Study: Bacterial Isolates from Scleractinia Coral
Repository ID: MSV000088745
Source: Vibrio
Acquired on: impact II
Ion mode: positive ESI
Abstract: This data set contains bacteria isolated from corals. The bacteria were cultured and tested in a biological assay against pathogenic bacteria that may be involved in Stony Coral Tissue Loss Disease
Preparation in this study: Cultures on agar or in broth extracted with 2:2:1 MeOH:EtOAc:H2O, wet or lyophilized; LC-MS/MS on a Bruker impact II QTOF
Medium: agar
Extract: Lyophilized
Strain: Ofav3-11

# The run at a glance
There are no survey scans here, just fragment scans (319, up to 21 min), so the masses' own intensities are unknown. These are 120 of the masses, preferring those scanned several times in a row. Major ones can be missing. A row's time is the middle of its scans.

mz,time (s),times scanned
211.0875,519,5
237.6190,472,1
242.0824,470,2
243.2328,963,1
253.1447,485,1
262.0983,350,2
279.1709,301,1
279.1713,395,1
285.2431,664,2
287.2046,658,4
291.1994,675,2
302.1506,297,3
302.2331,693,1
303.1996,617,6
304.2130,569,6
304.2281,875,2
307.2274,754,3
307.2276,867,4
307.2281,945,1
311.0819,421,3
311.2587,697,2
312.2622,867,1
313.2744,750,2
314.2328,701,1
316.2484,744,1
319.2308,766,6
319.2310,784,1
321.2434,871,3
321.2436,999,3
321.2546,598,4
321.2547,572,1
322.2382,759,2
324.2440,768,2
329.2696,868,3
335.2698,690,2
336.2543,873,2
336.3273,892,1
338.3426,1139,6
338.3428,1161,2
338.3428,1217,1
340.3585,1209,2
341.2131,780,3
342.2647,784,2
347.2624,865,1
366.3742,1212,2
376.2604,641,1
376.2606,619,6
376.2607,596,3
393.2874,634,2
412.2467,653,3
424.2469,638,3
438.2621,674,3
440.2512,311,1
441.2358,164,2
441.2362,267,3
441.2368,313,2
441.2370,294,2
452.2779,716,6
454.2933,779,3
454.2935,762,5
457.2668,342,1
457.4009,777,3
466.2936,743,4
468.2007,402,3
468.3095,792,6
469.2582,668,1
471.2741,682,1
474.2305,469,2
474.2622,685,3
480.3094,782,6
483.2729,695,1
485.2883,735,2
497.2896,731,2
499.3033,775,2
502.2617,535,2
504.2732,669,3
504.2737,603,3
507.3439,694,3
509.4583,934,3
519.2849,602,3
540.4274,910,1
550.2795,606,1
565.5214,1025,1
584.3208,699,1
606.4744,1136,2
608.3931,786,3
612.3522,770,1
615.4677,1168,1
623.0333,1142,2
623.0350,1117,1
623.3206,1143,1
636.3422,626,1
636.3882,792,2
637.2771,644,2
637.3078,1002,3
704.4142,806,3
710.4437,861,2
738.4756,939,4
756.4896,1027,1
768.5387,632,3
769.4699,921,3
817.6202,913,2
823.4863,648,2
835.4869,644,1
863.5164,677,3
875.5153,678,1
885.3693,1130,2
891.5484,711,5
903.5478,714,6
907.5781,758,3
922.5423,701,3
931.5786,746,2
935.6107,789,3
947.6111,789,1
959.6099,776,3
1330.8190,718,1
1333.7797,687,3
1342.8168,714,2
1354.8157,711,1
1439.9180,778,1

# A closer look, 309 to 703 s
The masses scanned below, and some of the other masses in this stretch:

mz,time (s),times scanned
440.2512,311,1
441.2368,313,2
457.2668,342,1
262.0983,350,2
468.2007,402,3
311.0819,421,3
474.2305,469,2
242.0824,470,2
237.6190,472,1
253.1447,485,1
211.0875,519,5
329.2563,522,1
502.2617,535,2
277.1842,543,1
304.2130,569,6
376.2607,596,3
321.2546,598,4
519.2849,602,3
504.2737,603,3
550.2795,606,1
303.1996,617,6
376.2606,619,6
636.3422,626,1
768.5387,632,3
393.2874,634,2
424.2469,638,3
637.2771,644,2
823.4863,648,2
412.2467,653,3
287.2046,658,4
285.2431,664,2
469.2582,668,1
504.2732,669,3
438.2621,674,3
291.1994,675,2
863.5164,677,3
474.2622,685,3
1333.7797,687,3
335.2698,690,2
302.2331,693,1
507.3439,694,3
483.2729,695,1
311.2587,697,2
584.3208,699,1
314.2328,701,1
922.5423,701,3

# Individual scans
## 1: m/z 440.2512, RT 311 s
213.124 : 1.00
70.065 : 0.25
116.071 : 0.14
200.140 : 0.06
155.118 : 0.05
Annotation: Ion C20H34N5O6+, likely [M+H]+ of C20H33N5O6; structure open.
Peak assignments: 213.124: C10H17N2O3+; 200.140: C9H18N3O2+; 155.118: C8H15N2O+; 116.071: C5H10NO2+; 70.065: C4H8N+

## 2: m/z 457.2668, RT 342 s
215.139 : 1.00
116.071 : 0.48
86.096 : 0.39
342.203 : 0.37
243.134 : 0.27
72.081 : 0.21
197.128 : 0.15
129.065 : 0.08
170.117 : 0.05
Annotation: Ion C21H37N4O7+, likely [M+H]+ of C21H36N4O7; structure open. Class: Carboxylic acids and derivatives.
Chance of each structure for C21H36N4O7 [M+H]+: CCC(C)C(NC(=O)C(N)CCC(=O)O)C(=O)NC(C(=O)N1CCCC1C(=O)O)C(C)C (in silico): 0.08; CC(C)CC(NC(=O)C(N)CCC(=O)O)C(=O)NC(C(=O)N1CCCC1C(=O)O)C(C)C (in silico): 0.06; not listed: 0.86
Peak assignments: 342.203: C16H28N3O5+; 243.134: C11H19N2O4+; 215.139: C10H19N2O3+; 197.128: C10H17N2O2+; 170.117: C9H16NO2+; 129.065: C5H9N2O2+; 116.071: C5H10NO2+; 86.096: C5H12N+; 72.081: C4H10N+

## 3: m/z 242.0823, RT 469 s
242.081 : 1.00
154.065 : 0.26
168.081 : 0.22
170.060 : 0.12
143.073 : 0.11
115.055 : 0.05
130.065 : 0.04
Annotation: Best ion formula, uncertain: C14H12NO3+.
Peak assignments: 242.081: C14H12NO3+ (precursor); 170.060: C11H8NO+ (loss of C3H4O2); 168.081: C12H10N+ (loss of C2H2O3); 154.065: C11H8N+ (loss of C3H4O3); 143.073: C10H9N+•; 130.065: C9H8N+; 115.055: C9H7+

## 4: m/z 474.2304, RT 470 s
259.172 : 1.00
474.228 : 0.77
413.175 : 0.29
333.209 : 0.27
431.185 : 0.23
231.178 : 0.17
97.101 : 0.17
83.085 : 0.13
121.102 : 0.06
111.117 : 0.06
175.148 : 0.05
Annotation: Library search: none. No confident formula. Neutral losses: C2H8NO4P to 333.209. Fragments with one fitting formula: 111.117 C8H15+, 97.101 C7H13+, 83.085 C6H11+.

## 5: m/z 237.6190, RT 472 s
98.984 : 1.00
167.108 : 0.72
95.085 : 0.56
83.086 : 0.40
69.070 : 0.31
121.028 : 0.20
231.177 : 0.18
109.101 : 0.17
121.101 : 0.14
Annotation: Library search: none. No confident formula.

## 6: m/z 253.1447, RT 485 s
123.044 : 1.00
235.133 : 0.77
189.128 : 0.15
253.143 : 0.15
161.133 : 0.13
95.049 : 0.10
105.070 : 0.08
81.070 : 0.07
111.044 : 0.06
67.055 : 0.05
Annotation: Ion C14H21O4+, likely [M+H]+ of C14H20O4; structure open.
Peak assignments: 253.143: C14H21O4+ (precursor); 235.133: C14H19O3+ (loss of H2O); 189.128: C13H17O+ (loss of CH2O2 + H2O); 161.133: C12H17+ (loss of C2H4O4); 123.044: C7H7O2+; 111.044: C6H7O2+; 105.070: C8H9+; 95.049: C6H7O+; 81.070: C6H9+; 67.055: C5H7+

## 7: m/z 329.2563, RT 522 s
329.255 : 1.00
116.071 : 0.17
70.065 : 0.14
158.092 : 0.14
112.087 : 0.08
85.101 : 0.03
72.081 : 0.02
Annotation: Best ion formula, uncertain: C16H33N4O3+.
Peak assignments: 329.255: C16H33N4O3+ (precursor); 158.092: C6H12N3O2+; 116.071: C5H10NO2+; 112.087: C5H10N3+; 85.101: C6H13+; 72.081: C4H10N+; 70.065: C4H8N+

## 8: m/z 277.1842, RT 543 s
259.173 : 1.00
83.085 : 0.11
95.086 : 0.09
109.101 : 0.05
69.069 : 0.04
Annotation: Ion C14H29O3S+, likely [M+H]+ of C14H28O3S; structure open.
Chance of each structure for C14H28O3S [M+H]+: 2-dodecylsulfinylacetic acid, CCCCCCCCCCCCS(=O)CC(=O)O: 0.14; 2-(2-hydroxydodecylsulfanyl)acetic acid, CCCCCCCCCCC(O)CSCC(=O)O: 0.03; not listed: 0.83
Peak assignments: 259.173: C14H27O2S+ (loss of H2O); 109.101: C8H13+; 95.086: C7H11+; 83.085: C6H11+; 69.069: C5H9+

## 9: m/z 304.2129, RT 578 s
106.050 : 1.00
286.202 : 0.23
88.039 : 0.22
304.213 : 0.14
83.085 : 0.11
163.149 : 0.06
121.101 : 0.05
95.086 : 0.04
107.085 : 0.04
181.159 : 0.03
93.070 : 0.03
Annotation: Ion C15H30NO5+, likely [M+H]+ of C15H29NO5; structure open.
Peak assignments: 304.213: C15H30NO5+ (precursor); 286.202: C15H28NO4+ (loss of H2O); 163.149: C12H19+; 121.101: C9H13+; 107.085: C8H11+; 106.050: C3H8NO3+; 95.086: C7H11+; 88.039: C3H6NO2+; 83.085: C6H11+

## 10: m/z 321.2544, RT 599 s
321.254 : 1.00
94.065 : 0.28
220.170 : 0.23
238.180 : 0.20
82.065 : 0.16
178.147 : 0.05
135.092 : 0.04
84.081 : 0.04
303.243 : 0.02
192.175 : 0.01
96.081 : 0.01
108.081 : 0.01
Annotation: Best ion formula, uncertain: C19H33N2O2+.
Peak assignments: 321.254: C19H33N2O2+ (precursor); 303.243: C19H31N2O+ (loss of H2O); 238.180: C14H24NO2+ (loss of C5H9N); 220.170: C14H22NO+; 192.175: C13H22N+; 178.147: C11H18N2+•; 135.092: C8H11N2+; 96.081: C6H10N+; 94.065: C6H8N+; 84.081: C5H10N+; 82.065: C5H8N+

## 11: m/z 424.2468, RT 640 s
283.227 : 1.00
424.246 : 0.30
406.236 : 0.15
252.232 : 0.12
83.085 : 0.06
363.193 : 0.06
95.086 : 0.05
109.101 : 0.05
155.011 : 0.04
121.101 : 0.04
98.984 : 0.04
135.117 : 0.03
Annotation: Fragments are those of a lysophosphatidylethanolamine. Mass fits LPE 14:1, C19H38NO7P, as [M+H]+. Double-bond position and branching are not determined.
Peak assignments: 424.246: C19H39NO7P+ (precursor); 406.236: C19H37NO6P+ (loss of H2O); 363.193: C17H32O6P+ (loss of C2H7NO); 283.227: C17H31O3+; 252.232: C16H30NO+; 155.011: C3H8O5P+; 121.101: C9H13+; 109.101: C8H13+; 98.984: H4O4P+; 95.086: C7H11+; 83.085: C6H11+

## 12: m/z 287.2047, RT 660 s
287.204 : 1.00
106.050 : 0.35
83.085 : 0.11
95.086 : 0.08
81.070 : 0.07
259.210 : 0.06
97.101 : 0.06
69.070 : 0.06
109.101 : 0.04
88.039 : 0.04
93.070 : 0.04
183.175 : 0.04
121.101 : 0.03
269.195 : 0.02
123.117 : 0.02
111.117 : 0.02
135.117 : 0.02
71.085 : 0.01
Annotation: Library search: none. No confident formula. Neutral losses: CO to 259.210. Fragments with one fitting formula: 109.101 C8H13+, 106.050 C3H8NO3+, 97.101 C7H13+, 95.086 C7H11+, 83.085 C6H11+, 81.070 C6H9+, 69.070 C5H9+.

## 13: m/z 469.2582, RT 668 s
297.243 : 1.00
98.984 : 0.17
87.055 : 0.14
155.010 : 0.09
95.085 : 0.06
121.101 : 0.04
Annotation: Tentatively the lipid LPG 15:1 (C21H41O9P, [M+H]+).
Peak assignments: 297.243: C18H33O3+; 155.010: C3H8O5P+; 98.984: H4O4P+; 95.085: C7H11+

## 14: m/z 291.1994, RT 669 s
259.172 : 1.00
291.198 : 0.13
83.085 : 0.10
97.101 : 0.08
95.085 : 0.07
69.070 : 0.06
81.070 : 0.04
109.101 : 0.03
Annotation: Formula C15H30O3S ([M+H]+), rings plus double bonds: 1. No structure assigned.
Peak assignments: 291.198: C15H31O3S+ (precursor); 259.172: C14H27O2S+ (loss of CH4O); 97.101: C7H13+; 95.085: C7H11+; 83.085: C6H11+; 69.070: C5H9+

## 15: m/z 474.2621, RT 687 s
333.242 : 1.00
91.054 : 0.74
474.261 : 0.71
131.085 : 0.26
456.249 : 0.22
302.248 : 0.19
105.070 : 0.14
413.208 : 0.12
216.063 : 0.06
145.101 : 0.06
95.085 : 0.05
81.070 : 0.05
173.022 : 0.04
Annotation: LPE 18:4, C23H40NO7P, [M+H]+; lysophosphatidylethanolamine by its class-specific fragments.
Peak assignments: 474.261: C23H41NO7P+ (precursor); 456.249: C23H39NO6P+ (loss of H2O); 413.208: C21H34O6P+ (loss of C2H7NO); 333.242: C21H33O3+; 302.248: C20H32NO+; 216.063: C5H15NO6P+; 145.101: C11H13+; 131.085: C10H11+; 105.070: C8H9+; 95.085: C7H11+; 91.054: C7H7+; 81.070: C6H9+

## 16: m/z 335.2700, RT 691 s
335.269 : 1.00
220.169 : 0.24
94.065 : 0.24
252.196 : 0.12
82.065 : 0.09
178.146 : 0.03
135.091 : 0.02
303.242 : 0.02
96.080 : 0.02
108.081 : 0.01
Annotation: Best ion formula, uncertain: C20H35N2O2+.
Peak assignments: 335.269: C20H35N2O2+ (precursor); 303.242: C19H31N2O+ (loss of CH4O); 252.196: C15H26NO2+ (loss of C5H9N); 220.169: C14H22NO+; 178.146: C11H18N2+•; 135.091: C8H11N2+; 108.081: C7H10N+; 96.080: C6H10N+; 94.065: C6H8N+; 82.065: C5H8N+

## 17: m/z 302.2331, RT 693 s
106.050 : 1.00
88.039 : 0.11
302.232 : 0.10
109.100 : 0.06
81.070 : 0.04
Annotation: Ion C16H32NO4+, likely [M+H]+ of C16H31NO4; structure open.
Peak assignments: 302.232: C16H32NO4+ (precursor); 109.100: C8H13+; 106.050: C3H8NO3+; 88.039: C3H6NO2+

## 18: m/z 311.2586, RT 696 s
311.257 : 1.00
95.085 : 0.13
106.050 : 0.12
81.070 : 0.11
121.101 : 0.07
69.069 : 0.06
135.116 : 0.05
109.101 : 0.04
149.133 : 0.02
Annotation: Ion formula C19H35O3+; adduct and structure open.
Peak assignments: 311.257: C19H35O3+ (precursor); 149.133: C11H17+; 135.116: C10H15+; 121.101: C9H13+; 109.101: C8H13+; 95.085: C7H11+; 81.070: C6H9+; 69.069: C5H9+

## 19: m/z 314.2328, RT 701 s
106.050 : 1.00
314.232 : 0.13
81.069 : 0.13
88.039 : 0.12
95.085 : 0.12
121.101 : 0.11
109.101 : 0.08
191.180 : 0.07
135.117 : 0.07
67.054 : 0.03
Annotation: Ion formula C17H32NO4+; adduct and structure open.
Peak assignments: 314.232: C17H32NO4+ (precursor); 191.180: C14H23+; 135.117: C10H15+; 121.101: C9H13+; 109.101: C8H13+; 106.050: C3H8NO3+; 95.085: C7H11+; 88.039: C3H6NO2+; 81.069: C6H9+

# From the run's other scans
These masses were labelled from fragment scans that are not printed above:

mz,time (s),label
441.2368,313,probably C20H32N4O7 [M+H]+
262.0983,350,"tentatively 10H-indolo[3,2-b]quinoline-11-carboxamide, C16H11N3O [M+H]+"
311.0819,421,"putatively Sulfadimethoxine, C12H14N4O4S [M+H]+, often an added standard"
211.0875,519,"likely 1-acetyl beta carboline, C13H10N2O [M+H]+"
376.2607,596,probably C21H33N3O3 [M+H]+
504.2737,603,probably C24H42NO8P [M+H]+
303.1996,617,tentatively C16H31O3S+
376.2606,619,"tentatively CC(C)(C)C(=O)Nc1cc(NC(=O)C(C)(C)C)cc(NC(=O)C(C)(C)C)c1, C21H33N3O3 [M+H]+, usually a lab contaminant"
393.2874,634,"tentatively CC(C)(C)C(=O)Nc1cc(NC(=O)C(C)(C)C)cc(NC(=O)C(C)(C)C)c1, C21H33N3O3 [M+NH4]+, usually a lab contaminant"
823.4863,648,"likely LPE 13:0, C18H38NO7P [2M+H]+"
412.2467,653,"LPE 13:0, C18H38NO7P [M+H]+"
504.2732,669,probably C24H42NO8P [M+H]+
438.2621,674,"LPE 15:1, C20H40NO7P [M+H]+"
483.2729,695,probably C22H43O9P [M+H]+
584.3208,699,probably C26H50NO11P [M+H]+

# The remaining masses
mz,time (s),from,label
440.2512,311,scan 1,probably C20H33N5O6 [M+H]+
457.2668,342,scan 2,probably C21H36N4O7 [M+H]+
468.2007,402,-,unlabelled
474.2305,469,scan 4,unlabelled
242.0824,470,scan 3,tentatively C14H12NO3+
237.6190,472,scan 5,unlabelled
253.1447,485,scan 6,probably C14H20O4 [M+H]+
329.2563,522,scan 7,tentatively C16H33N4O3+
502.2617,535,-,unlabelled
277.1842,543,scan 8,probably C14H28O3S [M+H]+
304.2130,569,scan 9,probably C15H29NO5 [M+H]+
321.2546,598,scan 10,tentatively C19H33N2O2+
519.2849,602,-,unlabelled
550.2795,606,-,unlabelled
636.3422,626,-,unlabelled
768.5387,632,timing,"probably [2M+NH4]+ of the molecule that gives 393.2874 (C21H33N3O3), usually a lab contaminant"
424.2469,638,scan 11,"LPE 14:1, C19H38NO7P [M+H]+"
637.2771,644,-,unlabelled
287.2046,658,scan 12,unlabelled
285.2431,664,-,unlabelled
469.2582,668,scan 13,"tentatively LPG 15:1, C21H41O9P [M+H]+"
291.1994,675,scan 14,probably C15H30O3S [M+H]+
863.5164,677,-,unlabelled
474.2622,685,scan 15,"LPE 18:4, C23H40NO7P [M+H]+"
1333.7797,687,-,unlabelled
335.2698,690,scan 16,tentatively C20H35N2O2+
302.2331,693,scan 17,probably C16H31NO4 [M+H]+
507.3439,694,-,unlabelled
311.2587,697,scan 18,C19H35O3+
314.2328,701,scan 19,C17H32NO4+
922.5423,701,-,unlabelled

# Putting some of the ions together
- At 634 s, 2 masses probably come from one molecule, tentatively CC(C)(C)C(=O)Nc1cc(NC(=O)C(C)(C)C)cc(NC(=O)C(C)(C)C)c1 (C21H33N3O3), usually a lab contaminant: 393.2874 [M+NH4]+ and 768.5387 [2M+NH4]+.